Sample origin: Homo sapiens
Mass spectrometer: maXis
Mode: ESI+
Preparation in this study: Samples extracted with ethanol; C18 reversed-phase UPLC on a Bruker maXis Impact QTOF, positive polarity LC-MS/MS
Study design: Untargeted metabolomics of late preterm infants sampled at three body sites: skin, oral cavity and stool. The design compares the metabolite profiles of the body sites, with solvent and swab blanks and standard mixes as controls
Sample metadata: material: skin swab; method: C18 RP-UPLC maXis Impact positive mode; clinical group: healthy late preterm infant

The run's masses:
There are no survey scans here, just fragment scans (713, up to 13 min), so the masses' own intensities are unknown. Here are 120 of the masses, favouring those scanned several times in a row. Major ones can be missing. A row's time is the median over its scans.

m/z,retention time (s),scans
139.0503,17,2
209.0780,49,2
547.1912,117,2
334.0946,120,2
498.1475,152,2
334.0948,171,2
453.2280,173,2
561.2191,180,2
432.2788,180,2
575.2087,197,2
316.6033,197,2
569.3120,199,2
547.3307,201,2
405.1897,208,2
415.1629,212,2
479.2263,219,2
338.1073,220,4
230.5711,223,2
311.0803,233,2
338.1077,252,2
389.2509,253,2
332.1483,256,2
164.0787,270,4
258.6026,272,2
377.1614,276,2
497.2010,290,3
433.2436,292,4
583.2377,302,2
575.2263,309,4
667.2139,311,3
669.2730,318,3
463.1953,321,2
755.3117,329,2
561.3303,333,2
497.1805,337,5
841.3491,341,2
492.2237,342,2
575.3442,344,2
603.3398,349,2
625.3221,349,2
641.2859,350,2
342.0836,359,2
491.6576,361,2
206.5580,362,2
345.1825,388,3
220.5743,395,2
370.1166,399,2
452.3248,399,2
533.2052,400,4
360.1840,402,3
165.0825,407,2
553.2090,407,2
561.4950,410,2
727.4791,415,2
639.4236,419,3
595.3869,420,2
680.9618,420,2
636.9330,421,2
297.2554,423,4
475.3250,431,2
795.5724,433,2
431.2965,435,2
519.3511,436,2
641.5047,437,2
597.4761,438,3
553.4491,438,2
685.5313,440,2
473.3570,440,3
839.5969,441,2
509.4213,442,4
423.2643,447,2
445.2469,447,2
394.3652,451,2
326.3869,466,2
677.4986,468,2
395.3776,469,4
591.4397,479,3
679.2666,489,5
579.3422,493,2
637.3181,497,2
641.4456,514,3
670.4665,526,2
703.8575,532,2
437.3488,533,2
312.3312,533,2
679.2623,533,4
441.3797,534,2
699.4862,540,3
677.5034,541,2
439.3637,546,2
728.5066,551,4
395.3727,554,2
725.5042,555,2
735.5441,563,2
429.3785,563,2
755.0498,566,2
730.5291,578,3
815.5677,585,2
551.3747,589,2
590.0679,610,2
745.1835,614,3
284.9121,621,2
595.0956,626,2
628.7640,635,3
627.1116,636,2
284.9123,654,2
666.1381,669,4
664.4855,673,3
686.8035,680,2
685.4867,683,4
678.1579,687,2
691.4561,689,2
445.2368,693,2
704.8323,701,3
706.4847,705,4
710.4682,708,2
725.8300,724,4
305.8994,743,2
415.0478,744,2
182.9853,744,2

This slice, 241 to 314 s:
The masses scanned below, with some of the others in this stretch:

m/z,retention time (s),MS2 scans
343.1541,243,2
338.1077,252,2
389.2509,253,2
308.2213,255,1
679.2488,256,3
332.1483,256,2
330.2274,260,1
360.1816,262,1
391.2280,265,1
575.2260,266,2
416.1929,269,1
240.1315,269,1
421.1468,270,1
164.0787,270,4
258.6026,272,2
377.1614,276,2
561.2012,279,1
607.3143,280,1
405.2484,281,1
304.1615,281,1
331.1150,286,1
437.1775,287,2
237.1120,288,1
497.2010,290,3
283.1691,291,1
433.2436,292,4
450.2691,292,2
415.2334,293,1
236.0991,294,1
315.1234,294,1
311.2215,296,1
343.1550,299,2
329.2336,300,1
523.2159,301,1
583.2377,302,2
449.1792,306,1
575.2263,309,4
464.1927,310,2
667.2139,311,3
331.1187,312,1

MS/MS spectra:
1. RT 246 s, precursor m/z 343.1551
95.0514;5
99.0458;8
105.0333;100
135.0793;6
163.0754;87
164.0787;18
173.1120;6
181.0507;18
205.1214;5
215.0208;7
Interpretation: [M+H]+ of C20H22O5; best candidate, uncertain: Di(propylene glycol) dibenzoate, CC(COCC(C)OC(=O)c1ccccc1)OC(=O)c1ccccc1. Class: Benzene and substituted derivatives.
Annotated peaks: 99.0458 C5H7O2+ | 105.0333 C7H5O+ | 135.0793 C9H11O+ | 163.0754 C10H11O2+ | 181.0507 C9H9O4+ | 205.1214 C13H17O2+
Possible structures for C20H22O5 [M+H]+ (probability): Di(propylene glycol) dibenzoate, CC(COCC(C)OC(=O)c1ccccc1)OC(=O)c1ccccc1, p=58% | 2-(2-benzoyloxypropoxy)propyl benzoate, CC(COC(=O)c1ccccc1)OCC(C)OC(=O)c1ccccc1, p=11% | 3-(3-benzoyloxypropoxy)propyl benzoate, O=C(OCCCOCCCOC(=O)c1ccccc1)c1ccccc1, p=10% | 2-(1-benzoyloxypropan-2-yloxy)propyl benzoate, CC(COC(=O)c1ccccc1)OC(C)COC(=O)c1ccccc1, p=9% | something else, p=12%

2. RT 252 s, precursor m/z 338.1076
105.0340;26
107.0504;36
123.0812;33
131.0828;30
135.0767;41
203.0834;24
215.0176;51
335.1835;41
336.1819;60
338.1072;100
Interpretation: Ion formula probably C18H18NaO5+. The selected precursor is its M+1 isotope peak.

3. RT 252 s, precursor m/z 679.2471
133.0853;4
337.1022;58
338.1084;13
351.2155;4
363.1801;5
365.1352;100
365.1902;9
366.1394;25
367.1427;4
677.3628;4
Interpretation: Ranked ion formulas (unconfirmed): C29H43O18+, score 0.30.

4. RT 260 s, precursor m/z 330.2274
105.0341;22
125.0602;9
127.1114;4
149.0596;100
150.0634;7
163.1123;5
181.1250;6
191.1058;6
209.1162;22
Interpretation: C17H32NO5+; most likely C17H28O5 as [M+NH4]+. No structure assigned. This scan alone may not settle the call.
Annotated peaks: 105.0341 C7H5O+ | 125.0602 C7H9O2+ | 149.0596 C9H9O2+ | 163.1123 C11H15O+

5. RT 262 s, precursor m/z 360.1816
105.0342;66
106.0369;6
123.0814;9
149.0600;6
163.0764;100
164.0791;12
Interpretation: [M+NH4]+ of C20H22O5; best candidate, uncertain: Di(propylene glycol) dibenzoate, CC(COCC(C)OC(=O)c1ccccc1)OC(=O)c1ccccc1. Class: Benzene and substituted derivatives.
Annotated peaks: 105.0342 C7H5O+ | 123.0814 C8H11O+ | 149.0600 C9H9O2+ | 163.0764 C10H11O2+
Possible structures for C20H22O5 [M+NH4]+ (probability): Di(propylene glycol) dibenzoate, CC(COCC(C)OC(=O)c1ccccc1)OC(=O)c1ccccc1, p=63% | 2-(2-benzoyloxypropoxy)propyl benzoate, CC(COC(=O)c1ccccc1)OCC(C)OC(=O)c1ccccc1, p=14% | 2-(1-benzoyloxypropan-2-yloxy)propyl benzoate, CC(COC(=O)c1ccccc1)OC(C)COC(=O)c1ccccc1, p=6% | 3-(3-benzoyloxypropoxy)propyl benzoate, O=C(OCCCOCCCOC(=O)c1ccccc1)c1ccccc1, p=4% | something else, p=13%

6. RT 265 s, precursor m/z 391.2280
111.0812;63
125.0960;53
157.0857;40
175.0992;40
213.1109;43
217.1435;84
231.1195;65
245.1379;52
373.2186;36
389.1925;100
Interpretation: Ion formula probably C20H33F2O5+. This scan alone may not settle the call.
Annotated peaks: 111.0812 C7H11O+ | 125.0960 C8H13O+ | 157.0857 C8H13O3+ | 217.1435 C11H21O4+ | 231.1195 C12H17F2O2+ | 373.2186 C20H31F2O4+

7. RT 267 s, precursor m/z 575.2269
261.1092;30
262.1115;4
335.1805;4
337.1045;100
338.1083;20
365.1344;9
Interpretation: Ion formula probably C31H36NaO9+.
Annotated peaks: 261.1092 C13H18NaO4+ | 365.1344 C20H22NaO5+

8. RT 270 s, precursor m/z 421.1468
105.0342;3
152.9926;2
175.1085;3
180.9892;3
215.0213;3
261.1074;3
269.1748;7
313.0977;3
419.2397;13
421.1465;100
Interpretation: Ion formula probably C19H26NaO9+. This scan alone may not settle the call.
Annotated peaks: 105.0342 C7H5O+ | 175.1085 C10H16NaO+ | 215.0213 C8H7O7+ | 261.1074 C13H18NaO4+ | 421.1465 precursor

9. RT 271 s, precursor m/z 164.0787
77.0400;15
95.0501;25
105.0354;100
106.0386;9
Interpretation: The ion is C10H11O2+. The selected precursor is its M+1 isotope peak.

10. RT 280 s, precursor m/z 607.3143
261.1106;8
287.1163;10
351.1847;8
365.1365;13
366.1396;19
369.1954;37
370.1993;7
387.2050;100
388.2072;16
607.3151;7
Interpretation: C33H43N4O7+; most likely C33H42N4O7 as [M+H]+. No structure assigned. This scan alone may not settle the call.

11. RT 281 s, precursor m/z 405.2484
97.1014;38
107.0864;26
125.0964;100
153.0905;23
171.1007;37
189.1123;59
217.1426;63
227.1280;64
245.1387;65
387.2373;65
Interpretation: Ion formula probably C20H37O8+.
Annotated peaks: 97.1014 C7H13+ | 107.0864 C8H11+ | 125.0964 C8H13O+ | 153.0905 C9H13O2+ | 171.1007 C9H15O3+ | 189.1123 C9H17O4+ | 217.1426 C11H21O4+ | 227.1280 C12H19O4+ | 245.1387 C12H21O5+ | 387.2373 C20H35O7+

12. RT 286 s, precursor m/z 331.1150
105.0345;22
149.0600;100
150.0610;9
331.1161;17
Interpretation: C16H20NaO6+; most likely C16H20O6 as [M+Na]+. No structure assigned.
Annotated peaks: 105.0345 C7H5O+ | 149.0600 C9H9O2+ | 331.1161 precursor
Possible structures for C16H20O6 [M+Na]+ (probability): 2-[2-(2-prop-2-enoyloxyethoxy)ethoxy]ethyl benzoate, C=CC(=O)OCCOCCOCCOC(=O)c1ccccc1, p=9% | CCOC(=O)CC1(C2(c3ccccc3)OCCO2)OCCO1, p=8% | something else, p=83%

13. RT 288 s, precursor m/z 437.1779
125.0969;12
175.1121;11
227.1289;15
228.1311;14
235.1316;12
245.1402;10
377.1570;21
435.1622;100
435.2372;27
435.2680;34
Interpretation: C20H30NaO9+; most likely C20H30O9 as [M+Na]+. No structure assigned.

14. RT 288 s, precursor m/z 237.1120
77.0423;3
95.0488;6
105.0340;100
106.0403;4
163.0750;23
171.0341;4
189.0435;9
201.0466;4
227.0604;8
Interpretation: C13H17O4+; most likely C13H16O4 as [M+H]+. No structure assigned. Class: Benzene and substituted derivatives.
Annotated peaks: 95.0488 C6H7O+ | 105.0340 C7H5O+ | 163.0750 C10H11O2+

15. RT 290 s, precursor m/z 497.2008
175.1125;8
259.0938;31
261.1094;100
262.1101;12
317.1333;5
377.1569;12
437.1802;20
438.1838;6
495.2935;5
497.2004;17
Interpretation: Ion formula probably C22H34NaO11+. This scan alone may not settle the call.
Annotated peaks: 175.1125 C12H15O+ | 259.0938 C13H16NaO4+ | 261.1094 C13H18NaO4+ | 317.1333 C16H22NaO5+ | 437.1802 C20H30NaO9+ | 497.2004 precursor

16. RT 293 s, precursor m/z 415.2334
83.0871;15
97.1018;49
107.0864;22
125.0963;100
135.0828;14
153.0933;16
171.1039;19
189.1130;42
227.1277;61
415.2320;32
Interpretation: Ion formula probably C21H35O8+.
Annotated peaks: 83.0871 C6H11+ | 97.1018 C7H13+ | 107.0864 C8H11+ | 125.0963 C8H13O+ | 171.1039 C9H15O3+ | 189.1130 C9H17O4+ | 227.1277 C12H19O4+ | 415.2320 precursor

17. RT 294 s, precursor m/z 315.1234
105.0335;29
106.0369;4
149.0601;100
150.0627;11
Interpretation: [M+H]+ of C18H18O5; best candidate, uncertain: Diethylene glycol dibenzoate, O=C(OCCOCCOC(=O)c1ccccc1)c1ccccc1.
Annotated peaks: 105.0335 C7H5O+ | 149.0601 C9H9O2+
Possible structures for C18H18O5 [M+H]+ (probability): Diethylene glycol dibenzoate, O=C(OCCOCCOC(=O)c1ccccc1)c1ccccc1, p=56% | something else, p=44%

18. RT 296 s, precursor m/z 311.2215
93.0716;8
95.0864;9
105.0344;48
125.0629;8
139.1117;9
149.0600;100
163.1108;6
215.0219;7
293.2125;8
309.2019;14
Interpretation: C18H31O4+; most likely C18H30O4 as [M+H]+. No structure assigned.
Annotated peaks: 93.0716 C7H9+ | 95.0864 C7H11+ | 105.0344 C7H5O+ | 139.1117 C9H15O+ | 149.0600 C9H9O2+ | 163.1108 C11H15O+ | 293.2125 C18H29O3+

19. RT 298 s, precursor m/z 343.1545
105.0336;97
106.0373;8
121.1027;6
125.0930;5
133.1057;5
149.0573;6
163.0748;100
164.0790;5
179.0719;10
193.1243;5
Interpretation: [M+H]+ of C20H22O5; best candidate, uncertain: Di(propylene glycol) dibenzoate, CC(COCC(C)OC(=O)c1ccccc1)OC(=O)c1ccccc1. Class: Benzene and substituted derivatives.
Annotated peaks: 105.0336 C7H5O+ | 121.1027 C9H13+ | 163.0748 C10H11O2+ | 179.0719 C10H11O3+ | 193.1243 C12H17O2+
Possible structures for C20H22O5 [M+H]+ (probability): Di(propylene glycol) dibenzoate, CC(COCC(C)OC(=O)c1ccccc1)OC(=O)c1ccccc1, p=59% | 2-(2-benzoyloxypropoxy)propyl benzoate, CC(COC(=O)c1ccccc1)OCC(C)OC(=O)c1ccccc1, p=11% | 3-(3-benzoyloxypropoxy)propyl benzoate, O=C(OCCCOCCCOC(=O)c1ccccc1)c1ccccc1, p=10% | 2-(1-benzoyloxypropan-2-yloxy)propyl benzoate, CC(COC(=O)c1ccccc1)OC(C)COC(=O)c1ccccc1, p=9% | something else, p=11%

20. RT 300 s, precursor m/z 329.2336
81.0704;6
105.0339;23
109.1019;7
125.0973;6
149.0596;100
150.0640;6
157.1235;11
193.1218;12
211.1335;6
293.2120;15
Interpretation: Tentatively the lipid FA 18:2;O3 (C18H32O5, [M+H]+).
Annotated peaks: 81.0704 C6H9+ | 105.0339 C7H5O+ | 109.1019 C8H13+ | 125.0973 C8H13O+ | 149.0596 C9H9O2+ | 157.1235 C9H17O2+ | 211.1335 C12H19O3+ | 293.2120 C18H29O3+

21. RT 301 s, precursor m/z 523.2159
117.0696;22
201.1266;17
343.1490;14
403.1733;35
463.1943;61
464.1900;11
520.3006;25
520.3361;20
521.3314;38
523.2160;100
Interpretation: Ion formula probably C24H36NaO11+.
Annotated peaks: 117.0696 C9H9+ | 343.1490 C18H24NaO5+ | 463.1943 C22H32NaO9+ | 523.2160 precursor

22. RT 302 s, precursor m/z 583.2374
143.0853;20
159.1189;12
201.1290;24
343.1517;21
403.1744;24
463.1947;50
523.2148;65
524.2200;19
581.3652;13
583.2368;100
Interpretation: Ion formula probably C26H40NaO13+.
Annotated peaks: 159.1189 C12H15+ | 201.1290 C14H17O+ | 343.1517 C18H24NaO5+ | 403.1744 C20H28NaO7+ | 523.2148 C24H36NaO11+ | 583.2368 precursor

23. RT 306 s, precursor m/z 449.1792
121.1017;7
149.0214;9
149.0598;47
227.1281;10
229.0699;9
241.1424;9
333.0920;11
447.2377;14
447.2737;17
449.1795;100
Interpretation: Ion formula probably C21H30NaO9+. This scan alone may not settle the call.
Annotated peaks: 121.1017 C9H13+ | 149.0214 C6H6NaO3+ | 149.0598 C9H9O2+ | 333.0920 C15H18NaO7+ | 449.1795 precursor

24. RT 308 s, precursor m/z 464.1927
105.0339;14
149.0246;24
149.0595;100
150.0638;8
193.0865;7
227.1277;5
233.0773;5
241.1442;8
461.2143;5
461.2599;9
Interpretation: C23H30NO9+; most likely C23H26O9 as [M+NH4]+. No structure assigned. This scan alone may not settle the call.
Annotated peaks: 105.0339 C7H5O+ | 149.0246 C8H5O3+ | 149.0595 C9H9O2+ | 193.0865 C11H13O3+ | 227.1277 C12H19O4+ | 241.1442 C13H21O4+
Possible structures for C23H26O9 [M+NH4]+ (probability): O=C(OCCOCCOC(=O)c1ccccc1C(=O)OCCOCCO)c1ccccc1 (in silico), p=7% | O=C(OCCOCCOCCOCCOC(=O)c1ccccc1C(=O)O)c1ccccc1 (in silico), p=7% | something else, p=86%

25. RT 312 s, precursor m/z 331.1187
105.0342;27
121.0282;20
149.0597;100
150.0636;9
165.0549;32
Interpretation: C18H19O6+; most likely C18H18O6 as [M+H]+. No structure assigned. Class: Benzene and substituted derivatives. This scan alone may not settle the call.
Annotated peaks: 105.0342 C7H5O+ | 121.0282 C7H5O2+ | 149.0597 C9H9O2+ | 165.0549 C9H9O3+
Possible structures for C18H18O6 [M+H]+ (probability): O=C(OCCOCCOC(=O)c1ccc(O)cc1)c1ccccc1 (in silico), p=15% | O=C(OCCOCCOC(=O)c1ccccc1O)c1ccccc1 (in silico), p=6% | something else, p=79%

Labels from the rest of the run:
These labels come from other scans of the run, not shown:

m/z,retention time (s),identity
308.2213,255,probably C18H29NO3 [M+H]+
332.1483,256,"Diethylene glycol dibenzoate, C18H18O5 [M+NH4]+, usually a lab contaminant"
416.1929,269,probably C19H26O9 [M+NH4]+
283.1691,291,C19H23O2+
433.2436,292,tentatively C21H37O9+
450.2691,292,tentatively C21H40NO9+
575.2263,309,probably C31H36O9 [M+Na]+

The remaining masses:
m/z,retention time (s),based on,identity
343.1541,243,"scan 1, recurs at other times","tentatively Di(propylene glycol) dibenzoate, C20H22O5 [M+H]+, usually a lab contaminant (perhaps background, or a peak's tail)"
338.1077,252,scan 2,perhaps an isotope peak of C18H18NaO5+
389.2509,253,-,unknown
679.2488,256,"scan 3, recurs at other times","unknown (perhaps background, or a peak's tail)"
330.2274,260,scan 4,probably C17H28O5 [M+NH4]+
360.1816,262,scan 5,"tentatively Di(propylene glycol) dibenzoate, C20H22O5 [M+NH4]+, usually a lab contaminant"
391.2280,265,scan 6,tentatively C20H33F2O5+
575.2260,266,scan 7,tentatively C31H36NaO9+
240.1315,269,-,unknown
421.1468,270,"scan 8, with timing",probably [M+Na]+ of the molecule that gives 416.1929 (C19H26O9)
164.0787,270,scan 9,perhaps an isotope peak of C10H11O2+
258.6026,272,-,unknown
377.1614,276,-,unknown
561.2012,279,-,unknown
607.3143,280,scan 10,probably C33H42N4O7 [M+H]+
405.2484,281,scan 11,tentatively C20H37O8+
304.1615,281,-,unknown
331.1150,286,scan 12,probably C16H20O6 [M+Na]+
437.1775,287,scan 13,probably C20H30O9 [M+Na]+
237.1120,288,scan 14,probably C13H16O4 [M+H]+
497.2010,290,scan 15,tentatively C22H34NaO11+
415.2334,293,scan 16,tentatively C21H35O8+
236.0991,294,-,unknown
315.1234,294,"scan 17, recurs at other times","tentatively Diethylene glycol dibenzoate, C18H18O5 [M+H]+, usually a lab contaminant (perhaps background, or a peak's tail)"
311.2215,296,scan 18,probably C18H30O4 [M+H]+
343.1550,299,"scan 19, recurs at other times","tentatively Di(propylene glycol) dibenzoate, C20H22O5 [M+H]+, usually a lab contaminant (perhaps background, or a peak's tail)"
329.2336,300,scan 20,"tentatively FA 18:2;O3, C18H32O5 [M+H]+"
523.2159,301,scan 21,tentatively C24H36NaO11+
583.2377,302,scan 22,tentatively C26H40NaO13+
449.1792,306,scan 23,tentatively C21H30NaO9+
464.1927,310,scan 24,probably C23H26O9 [M+NH4]+
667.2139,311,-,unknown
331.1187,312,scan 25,probably C18H18O6 [M+H]+

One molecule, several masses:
- At 269 s, 2 masses probably come from one molecule, C19H26O9: 416.1929 [M+NH4]+ and 421.1468 [M+Na]+.